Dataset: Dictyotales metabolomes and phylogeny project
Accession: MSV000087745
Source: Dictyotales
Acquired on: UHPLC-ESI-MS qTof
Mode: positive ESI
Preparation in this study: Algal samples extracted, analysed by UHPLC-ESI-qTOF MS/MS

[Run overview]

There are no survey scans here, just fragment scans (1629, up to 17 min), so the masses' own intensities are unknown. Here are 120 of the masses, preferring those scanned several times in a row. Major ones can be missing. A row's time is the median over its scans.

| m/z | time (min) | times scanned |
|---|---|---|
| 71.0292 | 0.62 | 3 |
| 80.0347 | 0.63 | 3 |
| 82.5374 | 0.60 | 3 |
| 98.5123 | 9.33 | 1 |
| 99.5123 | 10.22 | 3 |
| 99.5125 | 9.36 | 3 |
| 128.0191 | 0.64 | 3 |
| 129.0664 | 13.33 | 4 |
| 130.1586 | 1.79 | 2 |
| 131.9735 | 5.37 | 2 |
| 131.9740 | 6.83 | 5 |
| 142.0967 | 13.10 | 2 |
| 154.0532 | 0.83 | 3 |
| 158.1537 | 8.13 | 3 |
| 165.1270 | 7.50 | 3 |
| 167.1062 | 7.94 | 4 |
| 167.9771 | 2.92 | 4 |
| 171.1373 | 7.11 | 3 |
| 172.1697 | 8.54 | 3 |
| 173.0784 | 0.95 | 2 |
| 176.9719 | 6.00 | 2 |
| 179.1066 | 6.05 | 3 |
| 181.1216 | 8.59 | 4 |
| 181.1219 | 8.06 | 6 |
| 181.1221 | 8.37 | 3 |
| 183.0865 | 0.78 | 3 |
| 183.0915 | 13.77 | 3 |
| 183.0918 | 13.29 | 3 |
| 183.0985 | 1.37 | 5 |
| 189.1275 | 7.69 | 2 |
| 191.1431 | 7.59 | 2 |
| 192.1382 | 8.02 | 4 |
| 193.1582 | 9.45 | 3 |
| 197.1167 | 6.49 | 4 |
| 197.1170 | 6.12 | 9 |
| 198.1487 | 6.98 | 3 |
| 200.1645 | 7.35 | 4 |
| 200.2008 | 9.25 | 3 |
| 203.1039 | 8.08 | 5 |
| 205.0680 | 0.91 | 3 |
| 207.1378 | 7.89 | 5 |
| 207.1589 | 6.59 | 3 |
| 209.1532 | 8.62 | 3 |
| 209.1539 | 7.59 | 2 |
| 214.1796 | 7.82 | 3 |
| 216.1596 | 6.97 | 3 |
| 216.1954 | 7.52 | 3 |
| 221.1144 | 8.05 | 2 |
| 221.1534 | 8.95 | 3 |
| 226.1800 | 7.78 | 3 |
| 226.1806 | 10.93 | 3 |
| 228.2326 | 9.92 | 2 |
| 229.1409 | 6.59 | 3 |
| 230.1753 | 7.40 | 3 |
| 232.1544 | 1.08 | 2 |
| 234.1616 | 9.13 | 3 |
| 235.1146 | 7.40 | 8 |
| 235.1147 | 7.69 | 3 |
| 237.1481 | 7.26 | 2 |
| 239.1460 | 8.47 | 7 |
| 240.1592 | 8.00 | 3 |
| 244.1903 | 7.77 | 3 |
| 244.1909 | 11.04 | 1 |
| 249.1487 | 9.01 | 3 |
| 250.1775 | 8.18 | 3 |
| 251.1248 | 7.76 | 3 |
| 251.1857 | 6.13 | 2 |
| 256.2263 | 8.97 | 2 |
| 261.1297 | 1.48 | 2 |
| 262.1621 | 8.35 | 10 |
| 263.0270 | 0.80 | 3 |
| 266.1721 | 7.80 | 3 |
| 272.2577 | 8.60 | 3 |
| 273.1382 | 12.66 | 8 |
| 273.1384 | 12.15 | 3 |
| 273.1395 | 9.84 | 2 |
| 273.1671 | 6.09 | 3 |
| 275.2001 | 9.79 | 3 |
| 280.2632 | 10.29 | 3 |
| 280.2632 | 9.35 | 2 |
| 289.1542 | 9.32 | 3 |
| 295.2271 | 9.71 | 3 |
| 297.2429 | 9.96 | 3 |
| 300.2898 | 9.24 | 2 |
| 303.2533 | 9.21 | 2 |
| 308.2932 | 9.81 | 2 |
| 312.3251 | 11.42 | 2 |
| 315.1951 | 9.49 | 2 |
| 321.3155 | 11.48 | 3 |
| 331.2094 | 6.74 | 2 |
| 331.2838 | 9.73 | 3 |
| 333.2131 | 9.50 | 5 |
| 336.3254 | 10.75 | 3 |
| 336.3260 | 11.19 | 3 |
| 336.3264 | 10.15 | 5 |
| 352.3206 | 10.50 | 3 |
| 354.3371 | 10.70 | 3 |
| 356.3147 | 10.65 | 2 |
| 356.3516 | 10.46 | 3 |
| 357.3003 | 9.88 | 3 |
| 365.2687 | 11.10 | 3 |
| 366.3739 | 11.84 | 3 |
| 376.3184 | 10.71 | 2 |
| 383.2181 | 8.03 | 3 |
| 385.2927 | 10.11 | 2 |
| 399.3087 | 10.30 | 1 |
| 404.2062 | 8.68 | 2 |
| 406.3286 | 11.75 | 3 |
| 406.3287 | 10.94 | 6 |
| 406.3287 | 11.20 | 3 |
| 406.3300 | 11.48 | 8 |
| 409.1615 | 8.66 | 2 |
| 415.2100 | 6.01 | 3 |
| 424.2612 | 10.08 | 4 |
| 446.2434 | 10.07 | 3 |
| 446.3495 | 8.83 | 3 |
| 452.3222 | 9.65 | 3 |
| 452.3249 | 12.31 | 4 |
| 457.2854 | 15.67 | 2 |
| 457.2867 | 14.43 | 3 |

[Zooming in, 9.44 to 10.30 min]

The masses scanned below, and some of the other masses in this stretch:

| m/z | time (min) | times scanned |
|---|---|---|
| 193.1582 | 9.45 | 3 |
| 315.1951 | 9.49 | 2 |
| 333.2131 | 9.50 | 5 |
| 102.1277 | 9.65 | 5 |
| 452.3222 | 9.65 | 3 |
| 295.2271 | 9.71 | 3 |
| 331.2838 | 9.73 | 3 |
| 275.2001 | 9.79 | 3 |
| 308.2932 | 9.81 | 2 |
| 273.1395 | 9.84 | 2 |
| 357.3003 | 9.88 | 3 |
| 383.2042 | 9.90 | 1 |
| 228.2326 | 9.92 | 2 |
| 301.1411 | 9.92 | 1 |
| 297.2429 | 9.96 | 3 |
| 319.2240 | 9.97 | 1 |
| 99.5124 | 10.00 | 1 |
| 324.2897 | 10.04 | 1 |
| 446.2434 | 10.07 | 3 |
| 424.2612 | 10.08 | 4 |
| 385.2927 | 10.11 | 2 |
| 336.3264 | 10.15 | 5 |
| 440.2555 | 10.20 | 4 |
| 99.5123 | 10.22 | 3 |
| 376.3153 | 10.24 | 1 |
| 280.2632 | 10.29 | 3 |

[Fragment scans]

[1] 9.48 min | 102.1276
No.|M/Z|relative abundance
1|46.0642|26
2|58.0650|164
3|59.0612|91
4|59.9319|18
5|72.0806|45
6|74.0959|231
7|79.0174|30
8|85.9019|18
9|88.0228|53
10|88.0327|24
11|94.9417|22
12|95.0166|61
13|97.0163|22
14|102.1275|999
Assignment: Tentatively Triethylamine, CCN(CC)CC (C6H15N, [M+H]+). Class: Organonitrogen compounds. A better scan would help confirm this.
Peak formulas, by exact mass: m/z 46.0642 C2H8N+ loss of C4H8; m/z 58.0650 C3H8N+ loss of C3H8; m/z 72.0806 C4H10N+ loss of C2H6; m/z 74.0959 C4H12N+ loss of C2H4; m/z 102.1275 precursor
Ranked candidates for C6H15N [M+H]+: Triethylamine, CCN(CC)CC (0.63); something else (0.37)

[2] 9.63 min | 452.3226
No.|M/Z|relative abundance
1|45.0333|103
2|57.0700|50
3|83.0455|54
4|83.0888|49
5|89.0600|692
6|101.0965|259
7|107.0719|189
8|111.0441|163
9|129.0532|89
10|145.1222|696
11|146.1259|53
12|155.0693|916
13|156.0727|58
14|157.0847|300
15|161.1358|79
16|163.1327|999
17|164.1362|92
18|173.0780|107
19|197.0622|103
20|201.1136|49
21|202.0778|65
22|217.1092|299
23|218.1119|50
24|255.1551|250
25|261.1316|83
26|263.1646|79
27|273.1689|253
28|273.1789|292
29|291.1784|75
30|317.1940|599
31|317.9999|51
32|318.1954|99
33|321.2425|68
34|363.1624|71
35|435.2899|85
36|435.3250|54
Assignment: The ion is C22H46NO8+. A better scan would help confirm this.
Peak formulas, by exact mass: m/z 45.0333 C2H5O+; m/z 57.0700 C4H9+; m/z 89.0600 C4H9O2+; m/z 101.0965 C6H13O+; m/z 111.0441 C6H7O2+; m/z 145.1222 C8H17O2+; m/z 155.0693 C8H11O3+; m/z 163.1327 C8H19O3+; m/z 217.1092 C13H15NO2+•; m/z 321.2425 C20H33O3+

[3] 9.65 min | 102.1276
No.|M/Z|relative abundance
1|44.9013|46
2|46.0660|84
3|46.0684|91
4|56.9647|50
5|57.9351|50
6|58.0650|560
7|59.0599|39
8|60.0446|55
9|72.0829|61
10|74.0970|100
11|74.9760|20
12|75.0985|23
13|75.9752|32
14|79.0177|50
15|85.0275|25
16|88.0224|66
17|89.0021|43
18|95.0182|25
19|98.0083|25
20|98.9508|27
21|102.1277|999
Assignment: Tentatively Triethylamine, CCN(CC)CC (C6H15N, [M+H]+).
Peak formulas, by exact mass: m/z 46.0660 C2H8N+ loss of C4H8; m/z 58.0650 C3H8N+ loss of C3H8; m/z 74.0970 C4H12N+ loss of C2H4; m/z 102.1277 precursor
Ranked candidates for C6H15N [M+H]+: Triethylamine, CCN(CC)CC (0.63); something else (0.37)

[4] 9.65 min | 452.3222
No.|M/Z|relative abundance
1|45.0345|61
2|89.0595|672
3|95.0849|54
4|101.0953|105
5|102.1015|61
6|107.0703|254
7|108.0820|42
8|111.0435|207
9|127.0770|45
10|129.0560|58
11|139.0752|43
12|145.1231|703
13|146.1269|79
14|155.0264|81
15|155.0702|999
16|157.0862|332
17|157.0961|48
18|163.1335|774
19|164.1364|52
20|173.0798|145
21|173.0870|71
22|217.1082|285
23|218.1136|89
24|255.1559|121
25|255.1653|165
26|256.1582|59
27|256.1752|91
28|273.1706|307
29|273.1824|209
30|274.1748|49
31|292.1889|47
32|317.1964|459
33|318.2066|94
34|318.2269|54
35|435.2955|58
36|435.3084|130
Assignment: Likely Bis[2-(2-butoxyethoxy)ethyl] hexandioate, CCCCOCCOCCOC(=O)CCCCC(=O)OCCOCCOCCCC or a close isomer (C22H42O8, [M+NH4]+).
Peak formulas, by exact mass: m/z 45.0345 C2H5O+; m/z 89.0595 C4H9O2+; m/z 95.0849 C7H11+; m/z 101.0953 C6H13O+; m/z 107.0703 C4H11O3+; m/z 111.0435 C6H7O2+; m/z 139.0752 C8H11O2+; m/z 145.1231 C8H17O2+; m/z 155.0702 C8H11O3+; m/z 157.0862 C8H13O3+; m/z 163.1335 C8H19O3+; m/z 173.0798 C8H13O4+; m/z 217.1082 C10H17O5+; m/z 318.2269 C16H32NO5+ loss of C6H14O3; m/z 435.2955 C22H43O8+ loss of NH3
Ranked candidates for C22H42O8 [M+NH4]+: Bis[2-(2-butoxyethoxy)ethyl] hexandioate, CCCCOCCOCCOC(=O)CCCCC(=O)OCCOCCOCCCC (0.23); bis[2-(2-butoxyethoxy)ethyl] 2-propylpropanedioate, CCCCOCCOCCOC(=O)C(CCC)C(=O)OCCOCCOCCCC (0.04); bis[2-(2-butoxyethoxy)ethyl] 3-methylpentanedioate, CCCCOCCOCCOC(=O)CC(C)CC(=O)OCCOCCOCCCC (0.04); something else (0.69)

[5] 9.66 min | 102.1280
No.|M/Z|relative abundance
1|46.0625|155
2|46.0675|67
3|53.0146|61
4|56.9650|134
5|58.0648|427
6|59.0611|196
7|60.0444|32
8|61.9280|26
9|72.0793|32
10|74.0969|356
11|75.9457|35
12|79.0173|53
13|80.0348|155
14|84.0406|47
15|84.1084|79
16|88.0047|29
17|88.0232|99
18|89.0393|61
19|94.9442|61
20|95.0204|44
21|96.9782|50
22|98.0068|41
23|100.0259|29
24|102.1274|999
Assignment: The ion is C6H16N+. A better scan would help confirm this.

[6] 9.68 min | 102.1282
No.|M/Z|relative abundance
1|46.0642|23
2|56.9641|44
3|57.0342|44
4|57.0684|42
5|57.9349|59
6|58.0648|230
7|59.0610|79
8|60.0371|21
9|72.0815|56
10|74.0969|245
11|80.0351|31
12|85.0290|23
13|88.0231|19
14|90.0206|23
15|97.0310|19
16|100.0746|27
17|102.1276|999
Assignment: Tentatively Triethylamine, CCN(CC)CC (C6H15N, [M+H]+). A better scan would help confirm this.
Peak formulas, by exact mass: m/z 46.0642 C2H8N+ loss of C4H8; m/z 58.0648 C3H8N+ loss of C3H8; m/z 72.0815 C4H10N+ loss of C2H6; m/z 74.0969 C4H12N+ loss of C2H4; m/z 102.1276 precursor
Ranked candidates for C6H15N [M+H]+: Triethylamine, CCN(CC)CC (0.61); something else (0.39)

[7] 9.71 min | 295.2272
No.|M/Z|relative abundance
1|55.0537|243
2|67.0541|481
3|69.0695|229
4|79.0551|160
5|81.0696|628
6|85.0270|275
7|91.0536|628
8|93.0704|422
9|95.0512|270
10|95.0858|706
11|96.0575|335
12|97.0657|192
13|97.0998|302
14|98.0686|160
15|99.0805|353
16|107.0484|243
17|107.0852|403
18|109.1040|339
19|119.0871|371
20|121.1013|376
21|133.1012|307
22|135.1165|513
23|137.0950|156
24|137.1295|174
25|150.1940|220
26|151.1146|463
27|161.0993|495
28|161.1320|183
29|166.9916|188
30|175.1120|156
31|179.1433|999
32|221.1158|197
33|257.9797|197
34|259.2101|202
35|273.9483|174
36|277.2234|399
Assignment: The ion is C18H31O3+.
Peak formulas, by exact mass: m/z 55.0537 C4H7+; m/z 67.0541 C5H7+; m/z 69.0695 C5H9+; m/z 79.0551 C6H7+; m/z 81.0696 C6H9+; m/z 91.0536 C7H7+; m/z 93.0704 C7H9+; m/z 95.0858 C7H11+; m/z 97.0657 C6H9O+ loss of C12H22O2; m/z 99.0805 C6H11O+ loss of C12H20O2; m/z 107.0484 C7H7O+ loss of C11H24O2; m/z 107.0852 C8H11+ loss of C10H20O3; m/z 121.1013 C9H13+ loss of C9H18O3; m/z 133.1012 C10H13+ loss of C8H18O3; m/z 135.1165 C10H15+ loss of C8H16O3; m/z 161.1320 C12H17+ loss of C6H14O3; m/z 179.1433 C12H19O+ loss of C6H12O2

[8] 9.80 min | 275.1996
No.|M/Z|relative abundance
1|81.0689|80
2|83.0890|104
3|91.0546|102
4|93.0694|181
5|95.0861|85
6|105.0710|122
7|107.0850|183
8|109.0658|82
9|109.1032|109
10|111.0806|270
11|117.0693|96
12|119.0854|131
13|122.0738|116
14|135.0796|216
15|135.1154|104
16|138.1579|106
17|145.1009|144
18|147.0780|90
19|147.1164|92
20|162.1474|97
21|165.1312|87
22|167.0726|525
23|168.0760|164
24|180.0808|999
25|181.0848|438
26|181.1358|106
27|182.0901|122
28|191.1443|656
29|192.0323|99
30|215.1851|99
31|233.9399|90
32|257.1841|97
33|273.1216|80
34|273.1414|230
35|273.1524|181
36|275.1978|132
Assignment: Tentative composition C18H27O2+. Some main peaks are unassigned, so the spectrum may be mixed.

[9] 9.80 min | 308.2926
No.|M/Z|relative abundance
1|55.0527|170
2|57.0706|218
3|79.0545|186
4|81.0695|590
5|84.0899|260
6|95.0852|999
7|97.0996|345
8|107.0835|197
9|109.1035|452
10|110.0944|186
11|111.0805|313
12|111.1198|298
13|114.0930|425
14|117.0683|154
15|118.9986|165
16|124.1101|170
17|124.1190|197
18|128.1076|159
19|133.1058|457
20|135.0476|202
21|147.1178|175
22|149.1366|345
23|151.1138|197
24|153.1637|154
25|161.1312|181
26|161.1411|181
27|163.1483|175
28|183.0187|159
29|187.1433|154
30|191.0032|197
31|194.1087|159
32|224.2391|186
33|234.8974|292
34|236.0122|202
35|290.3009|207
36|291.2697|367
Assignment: The ion is C20H38NO+. A better scan would help confirm this. Some main peaks are unassigned, so the spectrum may be mixed.

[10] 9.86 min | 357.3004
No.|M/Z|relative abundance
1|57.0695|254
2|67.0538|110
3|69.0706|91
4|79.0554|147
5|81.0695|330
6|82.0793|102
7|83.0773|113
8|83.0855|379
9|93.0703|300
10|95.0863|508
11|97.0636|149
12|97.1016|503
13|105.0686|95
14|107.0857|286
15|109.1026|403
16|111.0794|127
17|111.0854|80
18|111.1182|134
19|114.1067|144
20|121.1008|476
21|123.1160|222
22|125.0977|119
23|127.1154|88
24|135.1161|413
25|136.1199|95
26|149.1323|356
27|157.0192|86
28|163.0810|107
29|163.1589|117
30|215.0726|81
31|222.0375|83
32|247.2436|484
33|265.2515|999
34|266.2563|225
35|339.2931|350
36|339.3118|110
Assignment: C21H40O4, [M+H]+: MG 18:1 or an isomer (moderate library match).
Peak formulas, by exact mass: m/z 57.0695 C4H9+; m/z 67.0538 C5H7+; m/z 69.0706 C5H9+; m/z 81.0695 C6H9+; m/z 83.0855 C6H11+; m/z 93.0703 C7H9+; m/z 95.0863 C7H11+; m/z 97.1016 C7H13+; m/z 107.0857 C8H11+; m/z 121.1008 C9H13+; m/z 123.1160 C9H15+; m/z 135.1161 C10H15+; m/z 149.1323 C11H17+; m/z 265.2515 C18H33O+ loss of C3H8O3

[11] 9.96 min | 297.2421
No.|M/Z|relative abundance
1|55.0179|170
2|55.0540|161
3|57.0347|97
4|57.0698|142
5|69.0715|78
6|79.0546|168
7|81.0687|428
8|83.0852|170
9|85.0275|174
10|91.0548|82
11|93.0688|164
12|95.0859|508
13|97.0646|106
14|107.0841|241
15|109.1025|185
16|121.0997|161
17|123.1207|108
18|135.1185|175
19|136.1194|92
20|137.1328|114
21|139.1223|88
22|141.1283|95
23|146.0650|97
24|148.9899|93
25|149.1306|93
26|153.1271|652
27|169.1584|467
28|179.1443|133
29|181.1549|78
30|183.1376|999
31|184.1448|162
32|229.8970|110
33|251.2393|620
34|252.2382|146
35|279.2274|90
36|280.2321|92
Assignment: The ion is C18H33O3+.
Peak formulas, by exact mass: m/z 55.0179 C3H3O+; m/z 55.0540 C4H7+; m/z 57.0698 C4H9+; m/z 79.0546 C6H7+; m/z 83.0852 C6H11+; m/z 85.0275 C4H5O2+; m/z 91.0548 C7H7+; m/z 95.0859 C7H11+; m/z 97.0646 C6H9O+; m/z 137.1328 C10H17+ loss of C8H16O3; m/z 141.1283 C9H17O+ loss of C9H16O2; m/z 153.1271 C10H17O+ loss of C8H16O2; m/z 169.1584 C11H21O+ loss of C7H12O2; m/z 183.1376 C11H19O2+ loss of C7H14O

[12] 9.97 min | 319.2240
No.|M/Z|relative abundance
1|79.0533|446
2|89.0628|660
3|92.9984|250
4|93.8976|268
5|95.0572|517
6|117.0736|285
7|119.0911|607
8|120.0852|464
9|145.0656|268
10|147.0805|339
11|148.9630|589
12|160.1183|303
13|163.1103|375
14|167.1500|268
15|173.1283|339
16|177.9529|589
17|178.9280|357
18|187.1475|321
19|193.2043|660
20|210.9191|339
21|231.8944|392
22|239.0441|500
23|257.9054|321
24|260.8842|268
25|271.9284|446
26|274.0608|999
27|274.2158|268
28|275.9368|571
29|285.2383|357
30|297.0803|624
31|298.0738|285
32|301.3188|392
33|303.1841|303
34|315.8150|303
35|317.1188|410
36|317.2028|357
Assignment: Fragments with one fitting formula: 79.0533 C6H7+.

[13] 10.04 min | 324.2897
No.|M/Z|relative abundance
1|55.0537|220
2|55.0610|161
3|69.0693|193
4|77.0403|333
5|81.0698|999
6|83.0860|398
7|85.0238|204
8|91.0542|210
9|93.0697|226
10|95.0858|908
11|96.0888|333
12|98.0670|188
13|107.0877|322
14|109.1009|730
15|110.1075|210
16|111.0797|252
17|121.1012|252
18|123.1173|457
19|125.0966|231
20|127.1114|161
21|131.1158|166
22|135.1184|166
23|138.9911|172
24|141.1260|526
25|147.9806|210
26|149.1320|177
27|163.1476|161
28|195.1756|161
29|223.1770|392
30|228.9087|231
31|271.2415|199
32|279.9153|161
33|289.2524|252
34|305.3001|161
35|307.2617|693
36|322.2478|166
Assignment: The ion is C20H38NO2+.
Peak formulas, by exact mass: m/z 55.0537 C4H7+; m/z 69.0693 C5H9+; m/z 81.0698 C6H9+; m/z 83.0860 C6H11+; m/z 91.0542 C7H7+; m/z 93.0697 C7H9+; m/z 95.0858 C7H11+; m/z 109.1009 C8H13+; m/z 111.0797 C7H11O+; m/z 121.1012 C9H13+; m/z 123.1173 C9H15+; m/z 125.0966 C8H13O+ loss of C12H25NO; m/z 127.1114 C8H15O+ loss of C12H23NO; m/z 149.1320 C11H17+ loss of C9H21NO2; m/z 163.1476 C12H19+ loss of C8H19NO2; m/z 271.2415 C20H31+ loss of 2 H2O + NH3; m/z 289.2524 C20H33O+ loss of H2O + NH3; m/z 307.2617 C20H35O2+ loss of NH3

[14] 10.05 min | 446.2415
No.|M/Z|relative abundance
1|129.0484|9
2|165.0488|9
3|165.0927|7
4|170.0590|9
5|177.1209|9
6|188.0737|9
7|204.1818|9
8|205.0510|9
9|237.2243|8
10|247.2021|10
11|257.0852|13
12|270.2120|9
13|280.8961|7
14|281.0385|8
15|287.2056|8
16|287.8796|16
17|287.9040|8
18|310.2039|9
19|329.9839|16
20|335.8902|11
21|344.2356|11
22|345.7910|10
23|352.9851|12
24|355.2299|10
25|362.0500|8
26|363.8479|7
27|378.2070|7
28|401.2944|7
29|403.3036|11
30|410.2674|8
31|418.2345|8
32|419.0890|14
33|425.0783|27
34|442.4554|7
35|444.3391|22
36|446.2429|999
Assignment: Tentative composition C24H38ClNNaO3+. Another ion of the same compound would help confirm this.

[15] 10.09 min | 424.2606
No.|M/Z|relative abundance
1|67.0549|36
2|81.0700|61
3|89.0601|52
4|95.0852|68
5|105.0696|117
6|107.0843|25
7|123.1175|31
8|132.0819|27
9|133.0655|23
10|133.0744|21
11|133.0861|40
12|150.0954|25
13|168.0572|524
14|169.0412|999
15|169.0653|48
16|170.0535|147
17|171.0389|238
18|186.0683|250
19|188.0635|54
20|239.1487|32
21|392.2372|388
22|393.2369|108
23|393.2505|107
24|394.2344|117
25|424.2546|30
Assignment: [M+H]+ of C24H38ClNO3; a weak lead is Malyngamide K, CCCCCCCC(CC=CCCC(=O)NCC(=CCl)C1=CCCCC1=O)OC or something close to it.
Peak formulas, by exact mass: m/z 81.0700 C6H9+; m/z 95.0852 C7H11+; m/z 105.0696 C8H9+; m/z 168.0572 C9H11ClN+; m/z 169.0412 C9H10ClO+; m/z 169.0653 C12H9O+; m/z 186.0683 C9H13ClNO+; m/z 392.2372 C23H35ClNO2+ loss of CH4O

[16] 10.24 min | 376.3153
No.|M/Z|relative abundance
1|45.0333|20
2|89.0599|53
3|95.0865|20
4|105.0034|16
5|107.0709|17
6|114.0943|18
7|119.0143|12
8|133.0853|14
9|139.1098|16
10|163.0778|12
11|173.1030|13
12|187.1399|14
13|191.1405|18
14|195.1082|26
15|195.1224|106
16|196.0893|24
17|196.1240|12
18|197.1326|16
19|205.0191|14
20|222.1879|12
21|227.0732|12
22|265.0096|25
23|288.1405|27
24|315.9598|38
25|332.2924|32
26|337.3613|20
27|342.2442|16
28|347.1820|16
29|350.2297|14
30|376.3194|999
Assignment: Fragments with one fitting formula: 173.1030 C6H13N4O2+, 107.0709 C4H11O3+, 89.0599 C4H9O2+, 45.0333 C2H5O+.

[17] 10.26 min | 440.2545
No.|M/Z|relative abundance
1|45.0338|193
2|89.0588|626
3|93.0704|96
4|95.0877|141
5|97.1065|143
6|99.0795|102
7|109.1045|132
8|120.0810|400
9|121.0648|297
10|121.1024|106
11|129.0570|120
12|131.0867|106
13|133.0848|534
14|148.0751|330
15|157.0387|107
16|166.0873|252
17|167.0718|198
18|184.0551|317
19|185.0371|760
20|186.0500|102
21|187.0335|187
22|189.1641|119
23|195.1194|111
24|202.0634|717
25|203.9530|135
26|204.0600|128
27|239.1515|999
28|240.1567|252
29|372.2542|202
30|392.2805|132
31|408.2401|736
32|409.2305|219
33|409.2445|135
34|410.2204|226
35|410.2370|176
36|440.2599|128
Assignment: Tentative composition C24H39ClNO4+.
Peak formulas, by exact mass: m/z 45.0338 C2H5O+; m/z 93.0704 C7H9+; m/z 99.0795 C6H11O+; m/z 120.0810 C8H10N+; m/z 121.0648 C8H9O+; m/z 129.0570 C9H7N+•; m/z 148.0751 C9H10NO+; m/z 185.0371 C9H10ClO2+; m/z 189.1641 C14H21+; m/z 202.0634 C9H13ClNO2+; m/z 239.1515 C13H21NO3+•; m/z 372.2542 C23H34NO3+; m/z 392.2805 C23H38NO4+ loss of CHCl; m/z 410.2204 C23H35ClO4+•; m/z 440.2599 precursor
Ranked candidates for C24H38ClNO4 [M+H]+: CCCCCCCC(CC=CCCC(=O)NCC(=CCl)C1=CCCC(O)C1=O)OC (0.20); deoxy-Malyngamide C, CCCCCCCC(CC=CCCC(=O)NCC(=CCl)C1=CC(O)CCC1=O)OC (0.13); something else (0.67)

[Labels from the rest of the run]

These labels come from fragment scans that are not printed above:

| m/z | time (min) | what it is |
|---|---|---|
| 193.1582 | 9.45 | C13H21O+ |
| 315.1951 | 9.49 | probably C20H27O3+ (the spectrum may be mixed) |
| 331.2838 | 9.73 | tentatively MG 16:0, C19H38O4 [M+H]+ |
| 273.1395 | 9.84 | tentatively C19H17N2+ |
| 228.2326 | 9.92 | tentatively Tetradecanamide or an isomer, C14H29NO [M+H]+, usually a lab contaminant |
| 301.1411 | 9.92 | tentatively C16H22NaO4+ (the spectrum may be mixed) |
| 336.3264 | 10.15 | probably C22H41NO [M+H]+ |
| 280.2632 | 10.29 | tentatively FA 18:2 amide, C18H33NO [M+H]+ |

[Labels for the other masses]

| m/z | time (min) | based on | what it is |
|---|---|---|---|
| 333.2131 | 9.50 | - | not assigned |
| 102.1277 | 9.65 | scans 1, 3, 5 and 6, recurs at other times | tentatively Triethylamine, C6H15N [M+H]+, usually a lab contaminant (perhaps background, or a peak's tail) |
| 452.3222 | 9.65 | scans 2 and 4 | likely Bis[2-(2-butoxyethoxy)ethyl] hexandioate or an isomer, C22H42O8 [M+NH4]+, usually a lab contaminant |
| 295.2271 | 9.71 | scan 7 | C18H31O3+ |
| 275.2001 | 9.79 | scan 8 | tentatively C18H27O2+ (the spectrum may be mixed) |
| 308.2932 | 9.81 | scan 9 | probably C20H38NO+ (the spectrum may be mixed) |
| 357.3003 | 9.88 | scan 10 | tentatively MG 18:1 or an isomer, C21H40O4 [M+H]+ |
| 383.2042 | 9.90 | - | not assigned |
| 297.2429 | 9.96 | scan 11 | C18H33O3+ |
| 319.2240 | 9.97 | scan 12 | not assigned |
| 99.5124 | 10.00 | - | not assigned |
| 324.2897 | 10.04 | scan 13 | C20H38NO2+ |
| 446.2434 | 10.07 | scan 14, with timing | probably [M+Na]+ of the molecule that gives 424.2612 (tentatively Malyngamide K or an isomer) |
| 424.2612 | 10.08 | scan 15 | tentatively Malyngamide K or an isomer, C24H38ClNO3 [M+H]+ |
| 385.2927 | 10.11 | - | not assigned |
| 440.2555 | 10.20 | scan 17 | tentatively C24H39ClNO4+ |
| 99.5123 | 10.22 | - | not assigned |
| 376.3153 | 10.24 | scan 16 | not assigned |

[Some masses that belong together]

- At 10.08 min, 2 masses probably come from one molecule, tentatively Malyngamide K or an isomer (C24H38ClNO3): 424.2612 [M+H]+ and 446.2434 [M+Na]+.